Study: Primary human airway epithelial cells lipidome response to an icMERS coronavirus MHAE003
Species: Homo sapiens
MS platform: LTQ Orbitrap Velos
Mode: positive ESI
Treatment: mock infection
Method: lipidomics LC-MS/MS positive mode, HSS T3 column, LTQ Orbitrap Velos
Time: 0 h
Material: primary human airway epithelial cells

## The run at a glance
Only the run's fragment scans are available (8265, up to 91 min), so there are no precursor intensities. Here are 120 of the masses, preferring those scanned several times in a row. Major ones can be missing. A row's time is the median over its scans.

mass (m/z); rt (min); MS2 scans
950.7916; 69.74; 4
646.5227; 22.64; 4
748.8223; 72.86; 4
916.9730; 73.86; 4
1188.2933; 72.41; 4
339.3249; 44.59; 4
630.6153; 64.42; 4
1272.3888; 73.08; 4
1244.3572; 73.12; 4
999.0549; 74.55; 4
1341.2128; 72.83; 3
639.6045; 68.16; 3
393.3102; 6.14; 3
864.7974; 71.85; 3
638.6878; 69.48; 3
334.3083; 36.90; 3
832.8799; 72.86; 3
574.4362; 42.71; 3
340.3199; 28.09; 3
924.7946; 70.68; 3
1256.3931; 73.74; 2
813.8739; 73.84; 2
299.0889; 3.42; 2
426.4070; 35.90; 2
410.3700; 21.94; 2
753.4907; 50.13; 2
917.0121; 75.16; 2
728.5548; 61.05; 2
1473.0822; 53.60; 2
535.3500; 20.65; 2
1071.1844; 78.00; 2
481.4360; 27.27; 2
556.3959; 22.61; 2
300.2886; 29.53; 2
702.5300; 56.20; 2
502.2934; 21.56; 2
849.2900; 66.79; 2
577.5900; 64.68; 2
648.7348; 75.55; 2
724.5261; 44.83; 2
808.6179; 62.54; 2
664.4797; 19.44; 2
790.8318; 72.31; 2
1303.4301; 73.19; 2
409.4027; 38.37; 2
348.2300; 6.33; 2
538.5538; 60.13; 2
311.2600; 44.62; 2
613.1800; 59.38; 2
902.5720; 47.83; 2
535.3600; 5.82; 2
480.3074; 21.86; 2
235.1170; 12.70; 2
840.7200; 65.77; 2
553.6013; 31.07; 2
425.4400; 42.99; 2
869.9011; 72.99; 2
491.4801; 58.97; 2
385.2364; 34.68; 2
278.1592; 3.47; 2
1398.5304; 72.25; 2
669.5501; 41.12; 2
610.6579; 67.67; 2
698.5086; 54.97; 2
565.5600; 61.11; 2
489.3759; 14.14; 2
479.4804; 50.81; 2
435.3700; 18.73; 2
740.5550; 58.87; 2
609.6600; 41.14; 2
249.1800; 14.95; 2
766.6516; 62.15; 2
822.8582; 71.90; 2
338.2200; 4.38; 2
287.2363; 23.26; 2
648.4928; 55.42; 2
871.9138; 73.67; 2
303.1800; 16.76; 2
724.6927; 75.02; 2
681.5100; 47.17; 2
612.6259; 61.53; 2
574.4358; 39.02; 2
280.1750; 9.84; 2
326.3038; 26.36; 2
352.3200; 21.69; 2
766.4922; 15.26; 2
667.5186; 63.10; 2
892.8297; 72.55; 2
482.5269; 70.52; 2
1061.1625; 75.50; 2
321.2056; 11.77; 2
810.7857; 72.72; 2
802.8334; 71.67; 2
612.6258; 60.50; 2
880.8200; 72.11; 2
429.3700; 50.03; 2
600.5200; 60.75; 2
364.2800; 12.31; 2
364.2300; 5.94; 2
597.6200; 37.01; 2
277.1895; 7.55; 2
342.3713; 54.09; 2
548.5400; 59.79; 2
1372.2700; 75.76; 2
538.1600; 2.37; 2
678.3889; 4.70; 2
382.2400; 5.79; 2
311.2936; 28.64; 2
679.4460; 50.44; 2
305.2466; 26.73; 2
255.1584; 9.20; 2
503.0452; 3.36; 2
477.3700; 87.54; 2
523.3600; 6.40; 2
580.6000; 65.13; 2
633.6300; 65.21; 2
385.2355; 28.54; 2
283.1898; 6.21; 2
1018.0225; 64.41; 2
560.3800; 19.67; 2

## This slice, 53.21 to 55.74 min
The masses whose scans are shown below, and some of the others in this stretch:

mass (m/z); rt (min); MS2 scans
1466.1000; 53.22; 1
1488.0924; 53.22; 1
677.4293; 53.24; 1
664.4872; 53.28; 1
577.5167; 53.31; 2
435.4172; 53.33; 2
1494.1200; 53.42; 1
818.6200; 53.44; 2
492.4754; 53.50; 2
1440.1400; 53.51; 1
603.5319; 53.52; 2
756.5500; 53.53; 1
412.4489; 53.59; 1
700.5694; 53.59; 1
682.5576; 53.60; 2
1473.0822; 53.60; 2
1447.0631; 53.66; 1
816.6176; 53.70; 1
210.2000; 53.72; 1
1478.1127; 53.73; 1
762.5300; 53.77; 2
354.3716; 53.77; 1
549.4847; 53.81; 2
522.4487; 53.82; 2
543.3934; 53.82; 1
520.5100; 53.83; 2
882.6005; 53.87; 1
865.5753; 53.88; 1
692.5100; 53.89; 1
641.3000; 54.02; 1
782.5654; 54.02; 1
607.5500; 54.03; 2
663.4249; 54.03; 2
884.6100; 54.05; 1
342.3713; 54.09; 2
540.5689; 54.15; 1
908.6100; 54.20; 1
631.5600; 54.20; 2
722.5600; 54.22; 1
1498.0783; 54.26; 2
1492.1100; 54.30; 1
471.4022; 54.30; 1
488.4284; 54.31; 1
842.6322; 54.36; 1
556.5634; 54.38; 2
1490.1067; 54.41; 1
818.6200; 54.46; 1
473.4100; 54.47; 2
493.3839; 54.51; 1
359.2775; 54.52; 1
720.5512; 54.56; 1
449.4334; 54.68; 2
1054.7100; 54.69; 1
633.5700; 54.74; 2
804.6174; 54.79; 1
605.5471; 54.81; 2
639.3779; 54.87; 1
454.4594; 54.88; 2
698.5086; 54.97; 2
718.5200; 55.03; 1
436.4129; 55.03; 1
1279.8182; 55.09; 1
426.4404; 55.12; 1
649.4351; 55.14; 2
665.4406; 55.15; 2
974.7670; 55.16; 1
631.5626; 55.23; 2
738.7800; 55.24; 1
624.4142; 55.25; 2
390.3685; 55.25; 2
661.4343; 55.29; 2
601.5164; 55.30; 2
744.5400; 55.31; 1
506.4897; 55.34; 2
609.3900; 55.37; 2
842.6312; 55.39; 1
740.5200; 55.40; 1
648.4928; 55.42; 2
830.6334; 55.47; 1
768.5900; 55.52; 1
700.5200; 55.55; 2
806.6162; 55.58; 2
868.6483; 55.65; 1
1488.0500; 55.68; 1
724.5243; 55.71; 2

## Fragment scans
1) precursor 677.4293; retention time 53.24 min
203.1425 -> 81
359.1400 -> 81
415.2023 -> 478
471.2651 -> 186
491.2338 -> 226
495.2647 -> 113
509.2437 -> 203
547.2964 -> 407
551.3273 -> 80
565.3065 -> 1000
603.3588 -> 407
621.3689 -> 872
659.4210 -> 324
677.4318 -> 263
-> Best ion formula, uncertain: C42H62O5P+. Confidence 0.51.
Peak assignments: 203.1425 C14H19O+ | 415.2023 C24H32O4P+ | 471.2651 C28H40O4P+ | 491.2338 C30H36O4P+ | 495.2647 C30H40O4P+ | 509.2437 C30H38O5P+ | 547.2964 C34H44O4P+ | 551.3273 C34H48O4P+ | 565.3065 C34H46O5P+ | 603.3588 C38H52O4P+ | 621.3689 C38H54O5P+ | 659.4210 C42H60O4P+ | 677.4318 precursor

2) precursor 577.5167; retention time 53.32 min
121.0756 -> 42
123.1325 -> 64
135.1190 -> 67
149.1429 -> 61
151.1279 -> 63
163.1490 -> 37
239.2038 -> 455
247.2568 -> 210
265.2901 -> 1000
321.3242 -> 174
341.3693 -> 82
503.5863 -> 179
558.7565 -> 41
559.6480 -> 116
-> The ion is C37H69O4+. A better scan would help confirm this.

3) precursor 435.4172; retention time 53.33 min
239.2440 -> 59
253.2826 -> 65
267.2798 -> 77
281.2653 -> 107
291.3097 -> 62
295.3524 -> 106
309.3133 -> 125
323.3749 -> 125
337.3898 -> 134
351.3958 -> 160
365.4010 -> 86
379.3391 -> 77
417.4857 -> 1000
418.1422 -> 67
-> The ion is C29H55O2+. A better scan would help confirm this. Much of the strong signal is not assigned to this ion.

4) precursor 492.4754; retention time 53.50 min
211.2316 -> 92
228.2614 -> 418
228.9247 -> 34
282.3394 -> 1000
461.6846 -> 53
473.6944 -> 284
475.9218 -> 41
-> The ion is C32H62NO2+. A better scan would help confirm this.

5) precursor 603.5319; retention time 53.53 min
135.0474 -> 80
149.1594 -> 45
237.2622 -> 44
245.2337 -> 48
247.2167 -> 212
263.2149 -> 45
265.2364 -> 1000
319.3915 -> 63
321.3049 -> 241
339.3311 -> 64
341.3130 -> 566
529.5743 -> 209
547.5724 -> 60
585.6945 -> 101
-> The ion is C39H71O4+. A better scan would help confirm this. Much of the strong signal is not assigned to this ion.

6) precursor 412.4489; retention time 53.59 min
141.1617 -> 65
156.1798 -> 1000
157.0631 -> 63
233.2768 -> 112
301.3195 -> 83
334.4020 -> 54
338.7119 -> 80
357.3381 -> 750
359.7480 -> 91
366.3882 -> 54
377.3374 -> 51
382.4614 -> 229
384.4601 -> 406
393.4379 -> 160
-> Best ion formula, uncertain: C27H58NO+. A better scan would help confirm this. Much of the strong signal is not assigned to this ion.

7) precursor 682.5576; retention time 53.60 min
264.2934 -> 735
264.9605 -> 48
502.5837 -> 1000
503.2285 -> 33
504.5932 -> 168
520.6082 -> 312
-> The ion is C40H76NO7+. A better scan would help confirm this. Much of the strong signal is not assigned to this ion.

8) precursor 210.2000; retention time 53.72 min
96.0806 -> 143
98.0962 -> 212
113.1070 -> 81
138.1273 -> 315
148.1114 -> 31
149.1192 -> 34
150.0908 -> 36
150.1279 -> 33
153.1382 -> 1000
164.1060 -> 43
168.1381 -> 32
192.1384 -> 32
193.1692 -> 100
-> No confident formula. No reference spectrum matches.

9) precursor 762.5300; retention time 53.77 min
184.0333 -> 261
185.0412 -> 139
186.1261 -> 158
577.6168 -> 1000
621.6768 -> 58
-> The ion is C40H77NO10P+. A better scan would help confirm this. Much of the strong signal is not assigned to this ion.

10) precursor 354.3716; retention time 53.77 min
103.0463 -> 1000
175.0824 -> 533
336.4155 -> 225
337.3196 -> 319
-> Best ion formula, uncertain: C23H48NO+. A better scan would help confirm this.

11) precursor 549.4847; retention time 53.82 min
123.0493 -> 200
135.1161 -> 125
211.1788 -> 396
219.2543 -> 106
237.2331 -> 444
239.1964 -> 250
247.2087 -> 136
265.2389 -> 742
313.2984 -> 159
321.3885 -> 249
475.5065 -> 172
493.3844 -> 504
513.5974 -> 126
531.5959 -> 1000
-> The ion is C35H65O4+. A better scan would help confirm this. Much of the strong signal is not assigned to this ion.

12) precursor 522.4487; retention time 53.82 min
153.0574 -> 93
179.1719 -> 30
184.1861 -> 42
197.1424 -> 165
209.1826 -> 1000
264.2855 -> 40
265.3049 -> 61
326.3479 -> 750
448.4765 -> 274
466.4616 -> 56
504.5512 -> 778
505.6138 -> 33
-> The ion is C32H60NO4+. A better scan would help confirm this. Much of the strong signal is not assigned to this ion.

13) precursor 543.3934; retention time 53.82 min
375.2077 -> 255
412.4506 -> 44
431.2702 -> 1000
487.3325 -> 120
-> Mass differences fit C4H8 to 487.3325. Candidate ion formulas, none certain: C34H56O3P+, score 0.87; C36H51N2O2+, score 0.11. The first would be C34H55O3P as [M+H]+. Under C34H56O3P+: peaks explained: 487.3325 C30H48O3P+, 431.2702 C26H40O3P+, 375.2077 C22H32O3P+. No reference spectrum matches.

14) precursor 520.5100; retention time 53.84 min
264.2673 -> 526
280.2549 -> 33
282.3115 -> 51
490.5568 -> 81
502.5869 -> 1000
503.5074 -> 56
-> The ion is C34H66NO2+. A better scan would help confirm this. Much of the strong signal is not assigned to this ion.

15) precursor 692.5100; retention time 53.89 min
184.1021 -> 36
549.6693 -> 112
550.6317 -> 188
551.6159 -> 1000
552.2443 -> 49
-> Likely inorganic or metal-containing ion. Confidence 0.65.

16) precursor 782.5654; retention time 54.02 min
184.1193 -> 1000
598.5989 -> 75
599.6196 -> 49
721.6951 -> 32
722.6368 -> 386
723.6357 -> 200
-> Best ion formula, uncertain: C44H81NO8P+. A better scan would help confirm this. Much of the strong signal is not assigned to this ion.

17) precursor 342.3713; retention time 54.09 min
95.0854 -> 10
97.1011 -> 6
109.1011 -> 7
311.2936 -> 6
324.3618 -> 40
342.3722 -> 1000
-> The ion is C22H48NO+. Confidence 0.98.
Peak assignments: 95.0854 C7H11+ | 97.1011 C7H13+ | 109.1011 C8H13+ | 324.3618 C22H46N+ | 342.3722 precursor
Candidates for C22H47NO [M+H]+, with the chance of each: 22-aminodocosan-1-ol, NCCCCCCCCCCCCCCCCCCCCCCO, p=28% | 1-aminodocosan-6-ol, CCCCCCCCCCCCCCCCC(O)CCCCCN, p=8% | 9-(aminomethyl)-2,6,12,16-tetramethylheptadecan-9-ol, CC(C)CCCC(C)CCC(O)(CN)CCC(C)CCCC(C)C, p=5% | 9-amino-2,6,13,17-tetramethyloctadecan-9-ol, CC(C)CCCC(C)CCCC(N)(O)CCC(C)CCCC(C)C, p=4% | other, p=55%

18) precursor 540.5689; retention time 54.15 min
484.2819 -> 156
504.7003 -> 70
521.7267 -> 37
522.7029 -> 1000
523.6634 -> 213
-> Best ion formula, uncertain: C35H74NO2+.

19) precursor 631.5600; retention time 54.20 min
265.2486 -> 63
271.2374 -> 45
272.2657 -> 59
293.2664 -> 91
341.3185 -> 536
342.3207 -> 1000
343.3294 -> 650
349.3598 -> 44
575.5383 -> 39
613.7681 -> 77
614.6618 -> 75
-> Best ion formula, uncertain: C41H75O4+. A better scan would help confirm this. Much of the strong signal is not assigned to this ion.

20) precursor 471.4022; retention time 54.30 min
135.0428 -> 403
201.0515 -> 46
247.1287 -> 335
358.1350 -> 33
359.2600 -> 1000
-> The ion is C28H55O5+. Another ion of the same compound would help confirm this. Much of the strong signal is not assigned to this ion.

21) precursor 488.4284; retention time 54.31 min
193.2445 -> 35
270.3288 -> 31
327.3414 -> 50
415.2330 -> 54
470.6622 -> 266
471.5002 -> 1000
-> Best ion formula, uncertain: C28H58NO5+. Another ion of the same compound would help confirm this. Much of the strong signal is not assigned to this ion.

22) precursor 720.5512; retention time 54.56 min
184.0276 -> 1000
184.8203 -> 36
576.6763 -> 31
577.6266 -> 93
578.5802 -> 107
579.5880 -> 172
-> Best ion formula, uncertain: C39H79NO8P+. A better scan would help confirm this. Confidence 0.77.
Peak assignments: 184.0276 C8H9O3P+•
Candidates, with the chance of each: CCCCCCCCCCCCCCCCCCCCCCCCC(=O)OCC(O)COP(=O)(O)OCCNC(=O)CCCCCCCC as [M+H]+, p=14% | 1-palmitoyl-2-oleoyl-glycero-3-phosphoethanol, CCCCCCCCC=CCCCCCCCC(=O)OC(COC(=O)CCCCCCCCCCCCCCC)COP(=O)(O)OCC as [M+NH4]+, p=3% | other, p=83%

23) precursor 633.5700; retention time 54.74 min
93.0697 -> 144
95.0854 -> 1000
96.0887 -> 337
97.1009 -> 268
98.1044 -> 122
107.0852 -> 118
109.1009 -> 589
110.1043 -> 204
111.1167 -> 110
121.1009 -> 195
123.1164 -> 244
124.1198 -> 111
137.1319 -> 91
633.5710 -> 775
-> Low-mass fragments fit 137.1319 C10H17+, 123.1164 C9H15+, 121.1009 C9H13+, 111.1167 C8H15+, 109.1009 C8H13+, 107.0852 C8H11+, 97.1009 C7H13+, 95.0854 C7H11+, 93.0697 C7H9+. No confident formula. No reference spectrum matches.

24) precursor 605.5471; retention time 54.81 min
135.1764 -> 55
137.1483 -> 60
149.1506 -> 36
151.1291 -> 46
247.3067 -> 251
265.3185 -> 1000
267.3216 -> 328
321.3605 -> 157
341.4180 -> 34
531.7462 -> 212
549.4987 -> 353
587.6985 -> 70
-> The ion is C39H73O4+. A better scan would help confirm this.

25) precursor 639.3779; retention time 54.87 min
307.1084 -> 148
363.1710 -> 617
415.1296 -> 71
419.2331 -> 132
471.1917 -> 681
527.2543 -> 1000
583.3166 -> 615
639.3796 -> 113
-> Mass differences fit C4H8 to 583.3166. Candidate ion formulas, none certain: C38H56O6P+, score 0.26. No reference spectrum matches.

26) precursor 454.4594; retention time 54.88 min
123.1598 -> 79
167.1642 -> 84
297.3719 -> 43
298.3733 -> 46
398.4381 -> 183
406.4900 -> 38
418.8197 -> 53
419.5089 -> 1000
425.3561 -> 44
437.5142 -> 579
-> The ion is C29H60NO2+. A better scan would help confirm this. Much of the strong signal is not assigned to this ion.

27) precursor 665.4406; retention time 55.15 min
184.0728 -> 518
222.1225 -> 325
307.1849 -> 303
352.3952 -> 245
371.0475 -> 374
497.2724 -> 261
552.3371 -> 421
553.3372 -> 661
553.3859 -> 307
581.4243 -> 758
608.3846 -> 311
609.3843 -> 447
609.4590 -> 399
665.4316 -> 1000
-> No confident formula. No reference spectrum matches.

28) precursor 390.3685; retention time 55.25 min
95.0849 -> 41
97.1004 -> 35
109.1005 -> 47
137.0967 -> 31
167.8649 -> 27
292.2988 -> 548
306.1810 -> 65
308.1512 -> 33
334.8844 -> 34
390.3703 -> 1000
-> Low-mass fragments fit 137.0967 C9H13O+, 109.1005 C8H13+, 97.1004 C7H13+, 95.0849 C7H11+. No confident formula. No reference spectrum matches.

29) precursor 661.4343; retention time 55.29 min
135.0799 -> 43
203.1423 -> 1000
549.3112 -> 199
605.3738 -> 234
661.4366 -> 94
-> Best ion formula, uncertain: C42H62O4P+. Confidence 0.66.
Peak assignments: 135.0799 C9H11O+ | 203.1423 C14H19O+ | 549.3112 C34H46O4P+ | 605.3738 C38H54O4P+ | 661.4366 precursor
Candidates for C42H61O4P [M+H]+, with the chance of each: Cc1cc(CCCOp2oc3c(C(C)(C)C)cc(C(C)(C)C)cc3c3cc(C(C)(C)C)cc(C(C)(C)C)c3o2)cc(C(C)(C)C)c1O, p=43% | other, p=57%

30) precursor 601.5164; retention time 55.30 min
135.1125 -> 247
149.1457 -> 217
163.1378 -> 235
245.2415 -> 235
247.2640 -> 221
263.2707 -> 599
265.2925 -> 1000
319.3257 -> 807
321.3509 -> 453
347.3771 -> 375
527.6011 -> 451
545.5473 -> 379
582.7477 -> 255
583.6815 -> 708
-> Best ion formula, uncertain: C39H69O4+. A better scan would help confirm this. Much of the strong signal is not assigned to this ion.

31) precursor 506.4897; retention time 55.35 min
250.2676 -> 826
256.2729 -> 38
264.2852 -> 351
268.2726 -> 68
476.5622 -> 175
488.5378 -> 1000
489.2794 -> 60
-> The ion is C33H64NO2+. A better scan would help confirm this. Much of the strong signal is not assigned to this ion.

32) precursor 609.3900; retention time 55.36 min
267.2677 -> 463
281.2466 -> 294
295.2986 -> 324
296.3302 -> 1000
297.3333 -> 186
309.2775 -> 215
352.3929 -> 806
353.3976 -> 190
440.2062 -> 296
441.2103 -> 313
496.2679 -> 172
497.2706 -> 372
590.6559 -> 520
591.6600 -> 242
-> No confident formula. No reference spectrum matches.

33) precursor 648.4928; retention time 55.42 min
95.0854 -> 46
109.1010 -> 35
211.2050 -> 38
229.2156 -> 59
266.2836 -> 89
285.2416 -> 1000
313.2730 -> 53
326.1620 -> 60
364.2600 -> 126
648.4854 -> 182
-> Tentatively the lipid PE O-30:1 (C35H70NO7P, [M+H]+). Confidence 0.62.
Peak assignments: 95.0854 C7H11+ | 229.2156 C14H29O2+ | 266.2836 C18H36N+ | 285.2416 C17H33O3+ | 313.2730 C19H37O3+ | 364.2600 C18H39NO4P+

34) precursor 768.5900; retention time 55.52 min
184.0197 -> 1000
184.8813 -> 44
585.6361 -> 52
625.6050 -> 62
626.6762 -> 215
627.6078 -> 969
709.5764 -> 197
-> Best ion formula, uncertain: C44H83NO7P+. A better scan would help confirm this. Much of the strong signal is not assigned to this ion.

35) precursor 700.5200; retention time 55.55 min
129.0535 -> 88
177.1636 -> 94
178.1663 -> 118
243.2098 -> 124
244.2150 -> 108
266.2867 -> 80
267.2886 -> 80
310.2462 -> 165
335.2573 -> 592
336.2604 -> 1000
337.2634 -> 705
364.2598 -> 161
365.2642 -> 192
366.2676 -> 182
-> No confident formula. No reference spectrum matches.

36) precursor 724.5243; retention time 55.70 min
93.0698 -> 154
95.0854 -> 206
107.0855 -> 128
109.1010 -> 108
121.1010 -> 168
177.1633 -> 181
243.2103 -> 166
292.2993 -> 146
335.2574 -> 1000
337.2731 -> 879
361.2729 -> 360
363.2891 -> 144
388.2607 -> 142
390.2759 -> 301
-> Tentatively the lipid PE O-36:5 (C41H74NO7P, [M+H]+). Confidence 0.53.
Peak assignments: 93.0698 C7H9+ | 95.0854 C7H11+ | 107.0855 C8H11+ | 109.1010 C8H13+ | 121.1010 C9H13+ | 177.1633 C13H21+ | 243.2103 C18H27+ | 292.2993 C20H38N+ | 335.2574 C21H35O3+ | 337.2731 C21H37O3+ | 361.2729 C23H37O3+ | 363.2891 C23H39O3+

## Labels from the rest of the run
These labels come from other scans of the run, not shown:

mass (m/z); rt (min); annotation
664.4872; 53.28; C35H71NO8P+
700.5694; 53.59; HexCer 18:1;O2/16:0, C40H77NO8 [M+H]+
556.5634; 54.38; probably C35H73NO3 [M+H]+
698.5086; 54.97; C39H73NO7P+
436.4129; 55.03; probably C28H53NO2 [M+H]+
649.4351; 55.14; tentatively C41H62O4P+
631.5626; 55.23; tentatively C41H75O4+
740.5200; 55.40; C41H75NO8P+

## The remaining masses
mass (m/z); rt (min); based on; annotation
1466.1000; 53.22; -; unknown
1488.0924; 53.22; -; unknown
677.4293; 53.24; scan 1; tentatively C42H62O5P+
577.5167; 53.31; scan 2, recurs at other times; probably C37H69O4+ (perhaps background, or a peak's tail)
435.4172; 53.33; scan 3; probably C29H55O2+ (the spectrum may be mixed)
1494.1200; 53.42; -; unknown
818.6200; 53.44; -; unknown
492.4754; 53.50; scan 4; probably C32H62NO2+
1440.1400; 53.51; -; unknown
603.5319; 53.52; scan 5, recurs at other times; probably C39H71O4+ (the spectrum may be mixed) (perhaps background, or a peak's tail)
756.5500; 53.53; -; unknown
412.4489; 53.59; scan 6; tentatively C27H58NO+ (the spectrum may be mixed)
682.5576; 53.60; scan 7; probably C40H76NO7+ (the spectrum may be mixed)
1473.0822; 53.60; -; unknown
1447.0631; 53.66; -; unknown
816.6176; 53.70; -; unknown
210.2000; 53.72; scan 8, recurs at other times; unknown (perhaps background, or a peak's tail)
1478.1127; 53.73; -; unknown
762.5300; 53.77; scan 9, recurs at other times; probably C40H77NO10P+ (the spectrum may be mixed) (perhaps background, or a peak's tail)
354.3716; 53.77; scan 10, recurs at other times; tentatively C23H48NO+ (perhaps background, or a peak's tail)
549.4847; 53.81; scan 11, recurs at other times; probably C35H65O4+ (the spectrum may be mixed) (perhaps background, or a peak's tail)
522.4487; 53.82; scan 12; probably C32H60NO4+ (the spectrum may be mixed)
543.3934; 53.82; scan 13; unknown
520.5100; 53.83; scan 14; probably C34H66NO2+ (the spectrum may be mixed)
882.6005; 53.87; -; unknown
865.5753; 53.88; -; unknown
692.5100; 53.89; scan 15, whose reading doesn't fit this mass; unknown
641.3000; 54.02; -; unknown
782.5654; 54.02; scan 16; tentatively C44H81NO8P+ (the spectrum may be mixed)
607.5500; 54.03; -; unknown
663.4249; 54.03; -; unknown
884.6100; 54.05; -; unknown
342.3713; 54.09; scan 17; C22H48NO+
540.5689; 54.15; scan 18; tentatively C35H74NO2+
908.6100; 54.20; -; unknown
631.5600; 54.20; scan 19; tentatively C41H75O4+ (the spectrum may be mixed)
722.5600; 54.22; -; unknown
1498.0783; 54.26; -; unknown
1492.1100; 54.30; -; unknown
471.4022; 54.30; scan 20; probably C28H55O5+ (the spectrum may be mixed)
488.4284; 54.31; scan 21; tentatively C28H58NO5+ (the spectrum may be mixed)
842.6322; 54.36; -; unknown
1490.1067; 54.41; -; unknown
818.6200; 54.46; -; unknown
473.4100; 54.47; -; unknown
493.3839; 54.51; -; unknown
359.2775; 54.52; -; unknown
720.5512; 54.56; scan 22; tentatively C39H79NO8P+
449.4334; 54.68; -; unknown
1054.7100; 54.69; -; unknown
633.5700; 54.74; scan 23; unknown
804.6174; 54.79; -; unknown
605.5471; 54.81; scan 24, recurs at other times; probably C39H73O4+ (perhaps background, or a peak's tail)
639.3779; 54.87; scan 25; unknown
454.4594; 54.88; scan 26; probably C29H60NO2+ (the spectrum may be mixed)
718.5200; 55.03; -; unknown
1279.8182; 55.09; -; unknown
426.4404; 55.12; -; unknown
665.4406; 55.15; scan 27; unknown
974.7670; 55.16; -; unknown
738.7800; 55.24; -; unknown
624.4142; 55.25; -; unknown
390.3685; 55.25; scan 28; unknown
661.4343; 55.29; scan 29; tentatively C42H62O4P+
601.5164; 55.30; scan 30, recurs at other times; tentatively C39H69O4+ (the spectrum may be mixed) (perhaps background, or a peak's tail)
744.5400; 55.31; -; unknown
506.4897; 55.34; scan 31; probably C33H64NO2+ (the spectrum may be mixed)
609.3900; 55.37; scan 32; unknown
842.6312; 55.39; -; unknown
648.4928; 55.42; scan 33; tentatively PE O-30:1, C35H70NO7P [M+H]+
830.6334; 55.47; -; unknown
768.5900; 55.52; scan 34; tentatively C44H83NO7P+ (the spectrum may be mixed)
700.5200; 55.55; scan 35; unknown
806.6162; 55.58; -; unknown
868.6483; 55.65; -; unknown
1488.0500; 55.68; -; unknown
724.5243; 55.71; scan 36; tentatively PE O-36:5, C41H74NO7P [M+H]+